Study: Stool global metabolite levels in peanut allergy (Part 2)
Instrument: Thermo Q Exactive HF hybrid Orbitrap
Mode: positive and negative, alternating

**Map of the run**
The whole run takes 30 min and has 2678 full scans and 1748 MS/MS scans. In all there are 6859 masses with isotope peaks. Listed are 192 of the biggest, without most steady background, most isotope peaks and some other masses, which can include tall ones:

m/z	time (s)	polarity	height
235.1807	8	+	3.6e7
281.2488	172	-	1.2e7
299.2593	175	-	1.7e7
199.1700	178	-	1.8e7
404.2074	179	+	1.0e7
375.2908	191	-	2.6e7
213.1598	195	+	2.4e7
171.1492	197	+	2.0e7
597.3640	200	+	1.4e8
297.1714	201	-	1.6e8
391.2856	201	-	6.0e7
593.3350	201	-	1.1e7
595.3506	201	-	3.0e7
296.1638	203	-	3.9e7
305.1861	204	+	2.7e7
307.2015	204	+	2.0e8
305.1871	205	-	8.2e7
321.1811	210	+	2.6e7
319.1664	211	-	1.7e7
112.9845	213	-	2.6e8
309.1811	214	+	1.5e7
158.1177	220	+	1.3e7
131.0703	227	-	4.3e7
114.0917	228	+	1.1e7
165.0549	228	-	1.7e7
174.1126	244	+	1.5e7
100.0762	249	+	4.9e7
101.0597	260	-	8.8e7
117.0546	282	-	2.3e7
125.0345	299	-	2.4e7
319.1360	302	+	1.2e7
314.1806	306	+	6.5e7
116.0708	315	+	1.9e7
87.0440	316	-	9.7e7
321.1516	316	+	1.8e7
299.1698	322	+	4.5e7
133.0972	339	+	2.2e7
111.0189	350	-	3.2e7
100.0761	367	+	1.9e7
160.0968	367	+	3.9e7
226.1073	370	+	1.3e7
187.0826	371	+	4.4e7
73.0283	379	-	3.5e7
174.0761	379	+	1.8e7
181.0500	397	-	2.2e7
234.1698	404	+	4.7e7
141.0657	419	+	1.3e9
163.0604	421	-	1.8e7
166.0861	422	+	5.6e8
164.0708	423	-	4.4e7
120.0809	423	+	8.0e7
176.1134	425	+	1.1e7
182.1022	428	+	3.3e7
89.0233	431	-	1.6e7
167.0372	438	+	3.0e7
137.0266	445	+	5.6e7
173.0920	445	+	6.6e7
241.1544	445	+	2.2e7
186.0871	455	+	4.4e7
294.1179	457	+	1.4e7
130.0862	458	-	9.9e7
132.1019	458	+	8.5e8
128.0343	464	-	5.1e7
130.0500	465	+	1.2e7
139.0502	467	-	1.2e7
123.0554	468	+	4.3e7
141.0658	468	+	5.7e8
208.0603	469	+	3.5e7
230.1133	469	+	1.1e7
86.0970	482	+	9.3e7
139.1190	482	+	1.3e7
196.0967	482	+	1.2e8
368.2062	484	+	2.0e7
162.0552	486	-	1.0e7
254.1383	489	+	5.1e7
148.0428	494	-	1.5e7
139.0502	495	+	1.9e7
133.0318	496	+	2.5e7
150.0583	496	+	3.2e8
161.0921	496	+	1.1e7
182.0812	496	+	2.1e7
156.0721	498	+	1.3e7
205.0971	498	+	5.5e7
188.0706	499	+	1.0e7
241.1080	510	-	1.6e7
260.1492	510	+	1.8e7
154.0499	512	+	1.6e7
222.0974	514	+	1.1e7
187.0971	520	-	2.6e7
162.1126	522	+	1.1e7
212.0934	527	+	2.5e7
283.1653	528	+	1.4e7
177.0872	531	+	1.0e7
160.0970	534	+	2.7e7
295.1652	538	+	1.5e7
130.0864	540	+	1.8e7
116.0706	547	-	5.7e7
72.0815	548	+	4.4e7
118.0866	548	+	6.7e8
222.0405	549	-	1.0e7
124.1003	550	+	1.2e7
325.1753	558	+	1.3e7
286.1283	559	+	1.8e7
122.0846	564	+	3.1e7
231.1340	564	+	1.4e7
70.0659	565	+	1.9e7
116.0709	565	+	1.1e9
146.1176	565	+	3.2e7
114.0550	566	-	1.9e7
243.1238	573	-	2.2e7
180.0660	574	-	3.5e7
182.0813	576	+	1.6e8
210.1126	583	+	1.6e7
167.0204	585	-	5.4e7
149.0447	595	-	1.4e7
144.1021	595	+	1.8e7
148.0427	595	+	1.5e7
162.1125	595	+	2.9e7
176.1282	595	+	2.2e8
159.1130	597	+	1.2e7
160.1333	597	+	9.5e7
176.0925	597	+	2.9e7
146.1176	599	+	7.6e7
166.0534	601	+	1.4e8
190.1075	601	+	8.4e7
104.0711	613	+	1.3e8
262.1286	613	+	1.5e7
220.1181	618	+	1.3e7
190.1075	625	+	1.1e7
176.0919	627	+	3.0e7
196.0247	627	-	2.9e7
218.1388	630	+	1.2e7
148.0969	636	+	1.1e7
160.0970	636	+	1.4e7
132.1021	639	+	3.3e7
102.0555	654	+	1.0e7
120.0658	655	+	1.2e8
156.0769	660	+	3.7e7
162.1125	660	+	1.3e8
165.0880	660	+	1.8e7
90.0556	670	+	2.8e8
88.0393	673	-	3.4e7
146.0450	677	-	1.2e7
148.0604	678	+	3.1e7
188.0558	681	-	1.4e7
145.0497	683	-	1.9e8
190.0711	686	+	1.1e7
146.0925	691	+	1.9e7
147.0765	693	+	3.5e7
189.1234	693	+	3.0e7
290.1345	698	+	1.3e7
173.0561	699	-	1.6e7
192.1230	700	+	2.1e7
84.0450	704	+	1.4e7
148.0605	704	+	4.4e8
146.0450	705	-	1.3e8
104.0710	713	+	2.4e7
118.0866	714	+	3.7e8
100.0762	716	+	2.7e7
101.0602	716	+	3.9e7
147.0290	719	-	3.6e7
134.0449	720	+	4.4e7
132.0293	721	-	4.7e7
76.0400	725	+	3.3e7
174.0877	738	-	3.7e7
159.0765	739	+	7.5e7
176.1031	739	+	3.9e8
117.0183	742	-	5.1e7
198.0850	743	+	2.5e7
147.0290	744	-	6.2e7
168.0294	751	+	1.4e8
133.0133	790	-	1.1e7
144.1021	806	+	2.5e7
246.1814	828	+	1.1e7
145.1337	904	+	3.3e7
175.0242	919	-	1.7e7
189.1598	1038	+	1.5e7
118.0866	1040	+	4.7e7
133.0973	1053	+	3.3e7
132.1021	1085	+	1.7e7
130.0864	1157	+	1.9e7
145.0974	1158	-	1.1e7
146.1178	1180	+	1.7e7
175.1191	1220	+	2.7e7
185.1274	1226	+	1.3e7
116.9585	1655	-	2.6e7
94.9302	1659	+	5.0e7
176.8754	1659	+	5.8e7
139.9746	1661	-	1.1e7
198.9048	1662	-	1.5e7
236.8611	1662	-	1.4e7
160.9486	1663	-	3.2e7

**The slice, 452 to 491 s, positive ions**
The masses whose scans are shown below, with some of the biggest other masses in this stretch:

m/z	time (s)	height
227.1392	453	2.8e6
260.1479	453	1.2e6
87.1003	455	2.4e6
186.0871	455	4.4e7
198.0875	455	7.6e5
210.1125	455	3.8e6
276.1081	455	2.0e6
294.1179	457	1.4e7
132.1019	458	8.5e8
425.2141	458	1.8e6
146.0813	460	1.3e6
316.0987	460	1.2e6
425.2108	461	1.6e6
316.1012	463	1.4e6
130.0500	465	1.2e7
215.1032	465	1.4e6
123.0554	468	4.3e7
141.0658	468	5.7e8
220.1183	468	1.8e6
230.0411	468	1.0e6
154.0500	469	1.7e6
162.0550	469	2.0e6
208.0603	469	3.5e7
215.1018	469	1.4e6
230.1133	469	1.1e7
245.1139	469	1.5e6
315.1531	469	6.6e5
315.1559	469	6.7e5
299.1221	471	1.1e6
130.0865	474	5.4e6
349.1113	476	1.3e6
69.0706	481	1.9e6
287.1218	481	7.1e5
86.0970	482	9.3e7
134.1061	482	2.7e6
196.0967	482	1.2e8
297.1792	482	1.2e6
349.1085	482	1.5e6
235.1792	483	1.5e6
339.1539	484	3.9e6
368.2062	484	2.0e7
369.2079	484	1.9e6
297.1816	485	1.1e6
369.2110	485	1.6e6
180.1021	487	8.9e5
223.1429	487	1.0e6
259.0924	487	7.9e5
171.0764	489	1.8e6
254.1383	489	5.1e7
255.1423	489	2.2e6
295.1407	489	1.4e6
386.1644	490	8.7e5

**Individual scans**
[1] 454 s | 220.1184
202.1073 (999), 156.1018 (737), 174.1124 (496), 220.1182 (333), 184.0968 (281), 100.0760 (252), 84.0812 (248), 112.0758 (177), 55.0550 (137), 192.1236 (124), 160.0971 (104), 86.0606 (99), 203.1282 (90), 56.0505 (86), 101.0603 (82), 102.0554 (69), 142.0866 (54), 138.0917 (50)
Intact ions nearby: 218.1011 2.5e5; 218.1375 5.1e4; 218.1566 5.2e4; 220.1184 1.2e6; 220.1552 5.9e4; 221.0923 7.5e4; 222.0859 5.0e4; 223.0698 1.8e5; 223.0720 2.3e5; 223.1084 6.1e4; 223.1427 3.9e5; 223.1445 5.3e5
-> Fragment formulas: 202.1073 C9H16NO4+, 174.1124 C8H16NO3+, 156.1018 C8H14NO2+. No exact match. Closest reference: a known compound, CC(O)C(NC(C)C(O)O)C(=O)O ([M+H]+ 194.1023), shifted by +26.0157 (+C2H2). (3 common, 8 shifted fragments) Likely C9H17NO5, observed as [M+H]+. The formula is firmer than the structure.

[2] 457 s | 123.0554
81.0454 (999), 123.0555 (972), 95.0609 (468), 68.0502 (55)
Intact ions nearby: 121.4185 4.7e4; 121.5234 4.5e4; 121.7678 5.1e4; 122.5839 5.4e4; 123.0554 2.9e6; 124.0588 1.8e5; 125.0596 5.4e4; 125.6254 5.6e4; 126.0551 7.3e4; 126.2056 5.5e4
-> Mass differences fit CO to 95.0609, C2H2O to 81.0454. Likely imidazole propionate, O=C(O)CCc1c[nH]cn1 (C6H8N2O2, [M+H-H2O]+). Class: Azoles.
Structure candidates for C6H8N2O2 [M+H-H2O]+, most likely first: imidazole propionate, O=C(O)CCc1c[nH]cn1, p=0.81; something else, p=0.19

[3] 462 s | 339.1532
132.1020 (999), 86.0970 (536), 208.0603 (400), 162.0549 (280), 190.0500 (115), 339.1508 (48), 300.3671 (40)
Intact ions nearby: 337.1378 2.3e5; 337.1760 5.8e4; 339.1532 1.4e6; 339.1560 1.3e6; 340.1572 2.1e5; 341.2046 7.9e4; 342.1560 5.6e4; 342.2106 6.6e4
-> Ion formula probably C16H23N2O6+.

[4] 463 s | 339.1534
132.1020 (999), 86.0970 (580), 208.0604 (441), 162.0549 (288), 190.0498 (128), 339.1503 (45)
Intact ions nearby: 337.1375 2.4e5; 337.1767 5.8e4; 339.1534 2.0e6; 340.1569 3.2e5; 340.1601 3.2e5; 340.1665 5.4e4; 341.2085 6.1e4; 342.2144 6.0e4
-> Ion formula probably C16H23N2O6+.

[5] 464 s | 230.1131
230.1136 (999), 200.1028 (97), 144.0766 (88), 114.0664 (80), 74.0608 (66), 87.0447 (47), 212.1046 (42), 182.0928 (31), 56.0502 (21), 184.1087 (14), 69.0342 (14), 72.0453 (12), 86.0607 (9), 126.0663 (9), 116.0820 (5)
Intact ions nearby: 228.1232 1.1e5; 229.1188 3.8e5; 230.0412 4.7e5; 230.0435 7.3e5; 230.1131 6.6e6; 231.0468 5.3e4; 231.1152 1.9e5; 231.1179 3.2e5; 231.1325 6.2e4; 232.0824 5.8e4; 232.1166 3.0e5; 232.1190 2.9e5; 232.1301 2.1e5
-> Mass differences fit CH2O to 200.1028, CH2O2 to 184.1087. Likely formula C9H15N3O4 ([M+H]+, ion C9H16N3O4+). Class: Carboxylic acids and derivatives. A better scan would help confirm this.

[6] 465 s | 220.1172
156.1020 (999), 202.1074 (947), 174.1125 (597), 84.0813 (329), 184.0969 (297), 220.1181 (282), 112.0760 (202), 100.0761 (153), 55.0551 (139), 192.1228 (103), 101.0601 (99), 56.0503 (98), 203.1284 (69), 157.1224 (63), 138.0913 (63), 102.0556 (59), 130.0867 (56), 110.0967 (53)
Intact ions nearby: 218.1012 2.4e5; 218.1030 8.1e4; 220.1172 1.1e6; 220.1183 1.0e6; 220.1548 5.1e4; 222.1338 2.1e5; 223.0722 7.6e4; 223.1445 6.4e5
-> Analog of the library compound (CC(O)C(NC(C)C(O)O)C(=O)O); mass difference +26.0157, +C2H2. 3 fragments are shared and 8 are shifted. Likely C9H17NO5, observed as [M+H]+. The formula is firmer than the structure.

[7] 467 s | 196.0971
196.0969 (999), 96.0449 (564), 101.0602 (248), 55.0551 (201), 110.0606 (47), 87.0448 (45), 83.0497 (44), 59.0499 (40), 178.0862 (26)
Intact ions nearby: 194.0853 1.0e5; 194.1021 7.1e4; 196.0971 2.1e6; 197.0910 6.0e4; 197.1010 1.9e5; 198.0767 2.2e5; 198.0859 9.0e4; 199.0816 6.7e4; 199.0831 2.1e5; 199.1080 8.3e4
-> Ion formula C10H14NO3+; adduct and structure open.
Structure candidates for C10H13NO3 [M+H]+, most likely first: 5-(4-oxo-1-pyridinyl)pentanoic acid, O=C(O)CCCCn1ccc(=O)cc1, p=0.14; O=C([O-])CCCC[n+]1cccc(O)c1 (in silico), p=0.03; something else, p=0.83

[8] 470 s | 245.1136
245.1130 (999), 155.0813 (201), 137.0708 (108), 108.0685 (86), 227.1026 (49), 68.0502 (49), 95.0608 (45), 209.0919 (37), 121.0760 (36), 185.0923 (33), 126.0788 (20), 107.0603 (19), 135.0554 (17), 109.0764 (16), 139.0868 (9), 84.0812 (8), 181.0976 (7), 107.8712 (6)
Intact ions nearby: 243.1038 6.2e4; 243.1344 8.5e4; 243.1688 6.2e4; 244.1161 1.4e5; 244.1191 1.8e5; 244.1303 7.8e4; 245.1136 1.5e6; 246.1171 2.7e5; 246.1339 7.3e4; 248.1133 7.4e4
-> Fragment formulas: 227.1026 C10H15N2O4+, 155.0813 C7H11N2O2+, 137.0708 C7H9N2O+, 68.0502 C4H6N+. Likely formula C10H16N2O5 ([M+H]+, ion C10H17N2O5+).

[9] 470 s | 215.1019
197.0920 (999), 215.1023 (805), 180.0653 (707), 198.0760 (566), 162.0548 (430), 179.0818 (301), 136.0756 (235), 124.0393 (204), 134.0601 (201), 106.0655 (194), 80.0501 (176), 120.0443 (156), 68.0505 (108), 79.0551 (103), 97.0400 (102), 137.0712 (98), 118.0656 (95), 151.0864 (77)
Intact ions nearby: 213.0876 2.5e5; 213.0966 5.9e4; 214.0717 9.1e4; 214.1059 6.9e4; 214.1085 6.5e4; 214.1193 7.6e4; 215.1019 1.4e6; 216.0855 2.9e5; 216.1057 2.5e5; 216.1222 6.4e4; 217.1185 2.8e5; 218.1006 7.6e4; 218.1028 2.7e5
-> Fragments: 198.0760 C9H12NO4+, 197.0920 C9H13N2O3+, 180.0653 C9H10NO3+. Ion formula C9H15N2O4+; adduct and structure open.

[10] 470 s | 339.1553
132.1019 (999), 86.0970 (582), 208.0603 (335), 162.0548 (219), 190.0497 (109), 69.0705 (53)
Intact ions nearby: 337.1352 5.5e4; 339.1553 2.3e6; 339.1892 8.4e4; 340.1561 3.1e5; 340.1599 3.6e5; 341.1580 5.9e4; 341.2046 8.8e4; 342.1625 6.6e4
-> Fragments: 208.0603 C10H10NO4+, 132.1019 C6H14NO2+, 86.0970 C5H12N+. Ion formula probably C16H23N2O6+. Class: Carboxylic acids and derivatives.

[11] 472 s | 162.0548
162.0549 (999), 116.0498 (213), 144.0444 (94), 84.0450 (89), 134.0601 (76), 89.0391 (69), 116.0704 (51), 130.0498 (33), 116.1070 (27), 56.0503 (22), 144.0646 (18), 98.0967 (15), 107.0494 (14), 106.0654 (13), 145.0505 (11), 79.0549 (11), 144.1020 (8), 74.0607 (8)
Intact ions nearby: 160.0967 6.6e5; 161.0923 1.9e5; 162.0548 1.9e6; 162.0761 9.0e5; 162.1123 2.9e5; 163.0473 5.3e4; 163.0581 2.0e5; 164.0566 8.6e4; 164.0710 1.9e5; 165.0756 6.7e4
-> Elutes with scan 9, whose fragments include this mass, so it may be a piece formed before the scan. Without that clue: Ion formula C9H8NO2+; adduct and structure open.

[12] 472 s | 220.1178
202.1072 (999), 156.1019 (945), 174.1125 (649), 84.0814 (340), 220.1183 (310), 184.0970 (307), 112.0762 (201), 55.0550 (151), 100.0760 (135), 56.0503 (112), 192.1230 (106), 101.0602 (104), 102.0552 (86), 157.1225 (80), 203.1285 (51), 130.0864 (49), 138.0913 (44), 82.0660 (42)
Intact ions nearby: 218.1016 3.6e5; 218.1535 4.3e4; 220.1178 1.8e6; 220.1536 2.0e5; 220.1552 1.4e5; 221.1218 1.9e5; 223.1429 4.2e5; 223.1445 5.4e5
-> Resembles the [M+H]+ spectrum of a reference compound (CC(O)C(NC(C)C(O)O)C(=O)O, m/z 194.1023); the precursor differs by +C2H2. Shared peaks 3, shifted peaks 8. That gives C9H17NO5 ([M+H]+). Treat the relationship as a lead only.

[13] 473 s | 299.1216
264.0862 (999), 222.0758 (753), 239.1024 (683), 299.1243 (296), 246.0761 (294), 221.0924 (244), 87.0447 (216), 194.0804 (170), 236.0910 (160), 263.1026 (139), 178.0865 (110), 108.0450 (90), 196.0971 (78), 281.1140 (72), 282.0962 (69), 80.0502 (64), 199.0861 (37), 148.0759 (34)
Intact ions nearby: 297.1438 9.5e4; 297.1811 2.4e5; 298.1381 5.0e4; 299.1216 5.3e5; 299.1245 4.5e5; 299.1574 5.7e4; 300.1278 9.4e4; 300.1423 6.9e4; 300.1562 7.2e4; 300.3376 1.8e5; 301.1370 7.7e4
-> Assigned ions: 264.0862 C13H14NO5+, 222.0758 C11H12NO4+. Ion formula C13H19N2O6+; adduct and structure open.

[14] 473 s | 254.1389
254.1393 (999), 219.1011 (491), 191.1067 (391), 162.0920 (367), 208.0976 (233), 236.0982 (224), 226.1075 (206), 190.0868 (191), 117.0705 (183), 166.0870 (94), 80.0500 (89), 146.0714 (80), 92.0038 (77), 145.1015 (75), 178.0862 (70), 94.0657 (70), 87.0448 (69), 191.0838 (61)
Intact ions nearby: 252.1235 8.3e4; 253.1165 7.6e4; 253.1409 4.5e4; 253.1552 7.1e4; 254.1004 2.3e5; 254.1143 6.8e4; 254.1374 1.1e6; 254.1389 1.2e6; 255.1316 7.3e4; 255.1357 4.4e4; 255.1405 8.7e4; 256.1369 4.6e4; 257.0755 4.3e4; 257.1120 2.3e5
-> Mass differences fit C2H4 to 226.1075, H2O + NH3 to 219.1011, C2H6O to 208.0976. Ion formula probably C13H20NO4+. A better scan would help confirm this. The spectrum may be mixed.

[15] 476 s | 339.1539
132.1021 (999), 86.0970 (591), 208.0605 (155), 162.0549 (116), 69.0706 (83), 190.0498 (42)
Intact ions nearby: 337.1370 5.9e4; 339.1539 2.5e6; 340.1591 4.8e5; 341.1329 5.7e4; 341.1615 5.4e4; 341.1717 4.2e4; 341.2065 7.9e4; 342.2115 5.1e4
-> Ion formula probably C16H23N2O6+. Class: Carboxylic acids and derivatives.

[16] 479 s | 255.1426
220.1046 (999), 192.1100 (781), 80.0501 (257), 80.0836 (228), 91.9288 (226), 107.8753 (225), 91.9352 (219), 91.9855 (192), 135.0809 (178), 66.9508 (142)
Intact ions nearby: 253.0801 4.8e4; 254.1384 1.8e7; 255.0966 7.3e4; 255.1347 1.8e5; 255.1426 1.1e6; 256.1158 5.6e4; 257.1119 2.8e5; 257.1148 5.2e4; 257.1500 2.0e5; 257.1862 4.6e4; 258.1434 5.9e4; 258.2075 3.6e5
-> Mass differences fit H2O + NH3 to 220.1046. Ion formula probably C13H20NO4+. What was isolated is the M+1 isotope of that ion.

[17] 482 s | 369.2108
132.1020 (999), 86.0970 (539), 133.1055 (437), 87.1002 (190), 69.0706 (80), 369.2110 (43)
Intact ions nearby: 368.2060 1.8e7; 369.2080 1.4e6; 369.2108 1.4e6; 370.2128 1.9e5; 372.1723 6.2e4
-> Fragments with one fitting formula: 86.0970 C5H12N+, 69.0706 C5H9+. No formula scored well. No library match.

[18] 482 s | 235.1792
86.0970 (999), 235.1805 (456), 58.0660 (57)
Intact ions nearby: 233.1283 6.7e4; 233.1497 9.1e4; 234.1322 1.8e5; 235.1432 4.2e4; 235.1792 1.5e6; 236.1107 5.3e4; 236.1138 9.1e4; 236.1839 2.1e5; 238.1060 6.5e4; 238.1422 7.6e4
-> Likely formula C14H22N2O ([M+H]+, ion C14H23N2O+).

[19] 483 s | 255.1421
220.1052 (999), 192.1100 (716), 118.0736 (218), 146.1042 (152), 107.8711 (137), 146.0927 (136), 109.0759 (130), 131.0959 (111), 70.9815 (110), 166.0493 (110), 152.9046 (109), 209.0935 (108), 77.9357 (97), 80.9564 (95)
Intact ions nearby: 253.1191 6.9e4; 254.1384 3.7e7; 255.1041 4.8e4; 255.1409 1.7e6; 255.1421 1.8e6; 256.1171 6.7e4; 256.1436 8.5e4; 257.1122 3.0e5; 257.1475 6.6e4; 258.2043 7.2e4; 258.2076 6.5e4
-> Mass differences fit H2O + NH3 to 220.1052. Ion formula probably C13H20NO4+. What was isolated is the M+1 isotope of that ion. The spectrum may be mixed.

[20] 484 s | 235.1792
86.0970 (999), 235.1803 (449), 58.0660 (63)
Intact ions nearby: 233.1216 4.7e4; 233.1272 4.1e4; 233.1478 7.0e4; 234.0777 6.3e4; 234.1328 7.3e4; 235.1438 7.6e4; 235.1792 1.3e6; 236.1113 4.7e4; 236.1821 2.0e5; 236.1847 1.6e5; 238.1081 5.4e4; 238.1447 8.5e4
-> Peaks explained: 86.0970 C5H12N+, 58.0660 C3H8N+. Likely formula C14H22N2O ([M+H]+, ion C14H23N2O+).

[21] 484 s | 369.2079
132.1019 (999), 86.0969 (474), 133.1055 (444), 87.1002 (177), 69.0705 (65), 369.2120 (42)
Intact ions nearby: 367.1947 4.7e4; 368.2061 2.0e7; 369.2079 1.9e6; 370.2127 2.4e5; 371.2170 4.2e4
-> Fragments with one fitting formula: 86.0969 C5H12N+, 69.0705 C5H9+. No formula scored well. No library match.

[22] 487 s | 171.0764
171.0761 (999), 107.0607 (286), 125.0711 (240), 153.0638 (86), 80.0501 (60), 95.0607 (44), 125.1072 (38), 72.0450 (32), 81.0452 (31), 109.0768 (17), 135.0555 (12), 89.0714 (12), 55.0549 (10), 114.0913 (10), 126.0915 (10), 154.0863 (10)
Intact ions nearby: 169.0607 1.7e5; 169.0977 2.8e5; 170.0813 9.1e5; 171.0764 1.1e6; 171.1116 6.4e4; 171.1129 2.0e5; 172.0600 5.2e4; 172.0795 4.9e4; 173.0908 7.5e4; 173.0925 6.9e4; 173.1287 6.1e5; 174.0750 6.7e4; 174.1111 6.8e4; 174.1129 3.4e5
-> Likely formula C7H10N2O3 ([M+H]+, ion C7H11N2O3+).
Structure candidates for C7H10N2O3 [M+H]+, most likely first: 3-hydroxy-2-(1H-pyrrol-2-ylamino)propanoic acid, O=C(O)C(CO)Nc1ccc[nH]1, p=0.34; O=C(O)C(O)CCc1cnc[nH]1 (in silico), p=0.06; O=C(O)C(CO)Cc1cnc[nH]1 (in silico), p=0.03; something else, p=0.57

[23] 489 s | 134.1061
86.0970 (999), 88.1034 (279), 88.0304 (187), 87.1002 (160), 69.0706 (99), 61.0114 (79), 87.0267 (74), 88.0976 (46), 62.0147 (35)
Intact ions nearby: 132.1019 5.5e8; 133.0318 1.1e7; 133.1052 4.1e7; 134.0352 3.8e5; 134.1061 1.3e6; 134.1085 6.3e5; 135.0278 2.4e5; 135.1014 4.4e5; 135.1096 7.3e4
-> Fragments with one fitting formula: 86.0970 C5H12N+, 69.0706 C5H9+. No formula scored well. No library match.

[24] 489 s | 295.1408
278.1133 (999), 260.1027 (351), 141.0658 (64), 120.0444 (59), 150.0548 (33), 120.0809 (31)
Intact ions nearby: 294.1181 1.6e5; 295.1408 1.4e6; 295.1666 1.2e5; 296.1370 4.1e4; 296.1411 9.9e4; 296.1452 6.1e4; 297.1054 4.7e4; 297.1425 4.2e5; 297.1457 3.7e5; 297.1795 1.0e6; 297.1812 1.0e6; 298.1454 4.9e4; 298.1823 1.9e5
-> Likely formula C13H15N3O4 ([M+NH4]+, ion C13H19N4O4+).

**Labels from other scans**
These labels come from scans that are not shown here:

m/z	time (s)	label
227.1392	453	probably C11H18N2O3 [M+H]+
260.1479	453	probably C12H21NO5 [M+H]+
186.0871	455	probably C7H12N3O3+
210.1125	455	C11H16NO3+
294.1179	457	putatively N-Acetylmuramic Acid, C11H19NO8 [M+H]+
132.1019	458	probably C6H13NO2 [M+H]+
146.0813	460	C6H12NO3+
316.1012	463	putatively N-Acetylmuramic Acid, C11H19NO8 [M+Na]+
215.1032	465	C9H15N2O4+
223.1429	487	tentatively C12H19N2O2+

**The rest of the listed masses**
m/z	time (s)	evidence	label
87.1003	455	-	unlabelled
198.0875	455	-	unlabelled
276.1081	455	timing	probably [M+H-H2O]+ of the molecule that gives 294.1179 (putatively N-Acetylmuramic Acid)
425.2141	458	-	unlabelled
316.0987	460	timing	probably [M+Na]+ of the molecule that gives 294.1179 (putatively N-Acetylmuramic Acid)
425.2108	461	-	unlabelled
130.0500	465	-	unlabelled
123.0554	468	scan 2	likely imidazole propionate, C6H8N2O2 [M+H-H2O]+
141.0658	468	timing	probably [M+H]+ of the molecule that gives 123.0554 (likely imidazole propionate)
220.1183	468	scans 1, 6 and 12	probably C9H17NO5 [M+H]+
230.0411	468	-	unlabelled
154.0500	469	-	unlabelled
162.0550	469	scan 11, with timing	C9H8NO2+, probably an in-source fragment of the molecule that gives 215.1018 (C9H15N2O4+)
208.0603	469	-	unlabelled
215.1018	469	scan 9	C9H15N2O4+
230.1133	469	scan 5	probably C9H15N3O4 [M+H]+
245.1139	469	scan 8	probably C10H16N2O5 [M+H]+
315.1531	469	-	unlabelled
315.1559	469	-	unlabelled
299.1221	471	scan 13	C13H19N2O6+
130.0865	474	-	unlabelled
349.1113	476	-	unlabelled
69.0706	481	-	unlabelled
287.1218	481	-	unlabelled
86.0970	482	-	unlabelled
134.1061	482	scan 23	unlabelled
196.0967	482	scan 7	C10H14NO3+
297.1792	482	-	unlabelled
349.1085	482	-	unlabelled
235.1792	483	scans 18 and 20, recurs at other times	probably C14H22N2O [M+H]+ (perhaps background, or a peak's tail)
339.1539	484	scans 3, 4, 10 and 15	tentatively C16H23N2O6+
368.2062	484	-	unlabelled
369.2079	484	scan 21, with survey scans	probably an isotope peak of 368.2062
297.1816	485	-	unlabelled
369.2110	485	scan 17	unlabelled
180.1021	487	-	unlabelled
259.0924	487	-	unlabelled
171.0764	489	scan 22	probably C7H10N2O3 [M+H]+
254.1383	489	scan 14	tentatively C13H20NO4+ (the spectrum may be mixed)
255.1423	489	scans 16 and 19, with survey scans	probably an isotope peak of 254.1383
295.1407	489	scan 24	probably C13H15N3O4 [M+NH4]+
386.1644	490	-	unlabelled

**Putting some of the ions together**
- At 457 s, 3 masses probably come from one molecule, putatively N-Acetylmuramic Acid (C11H19NO8): 294.1179 [M+H]+, 316.0987 [M+Na]+ and 276.1081 [M+H-H2O]+.
- At 468 s, 2 masses probably come from one molecule, likely imidazole propionate (C6H8N2O2): 123.0554 [M+H-H2O]+ and 141.0658 [M+H]+.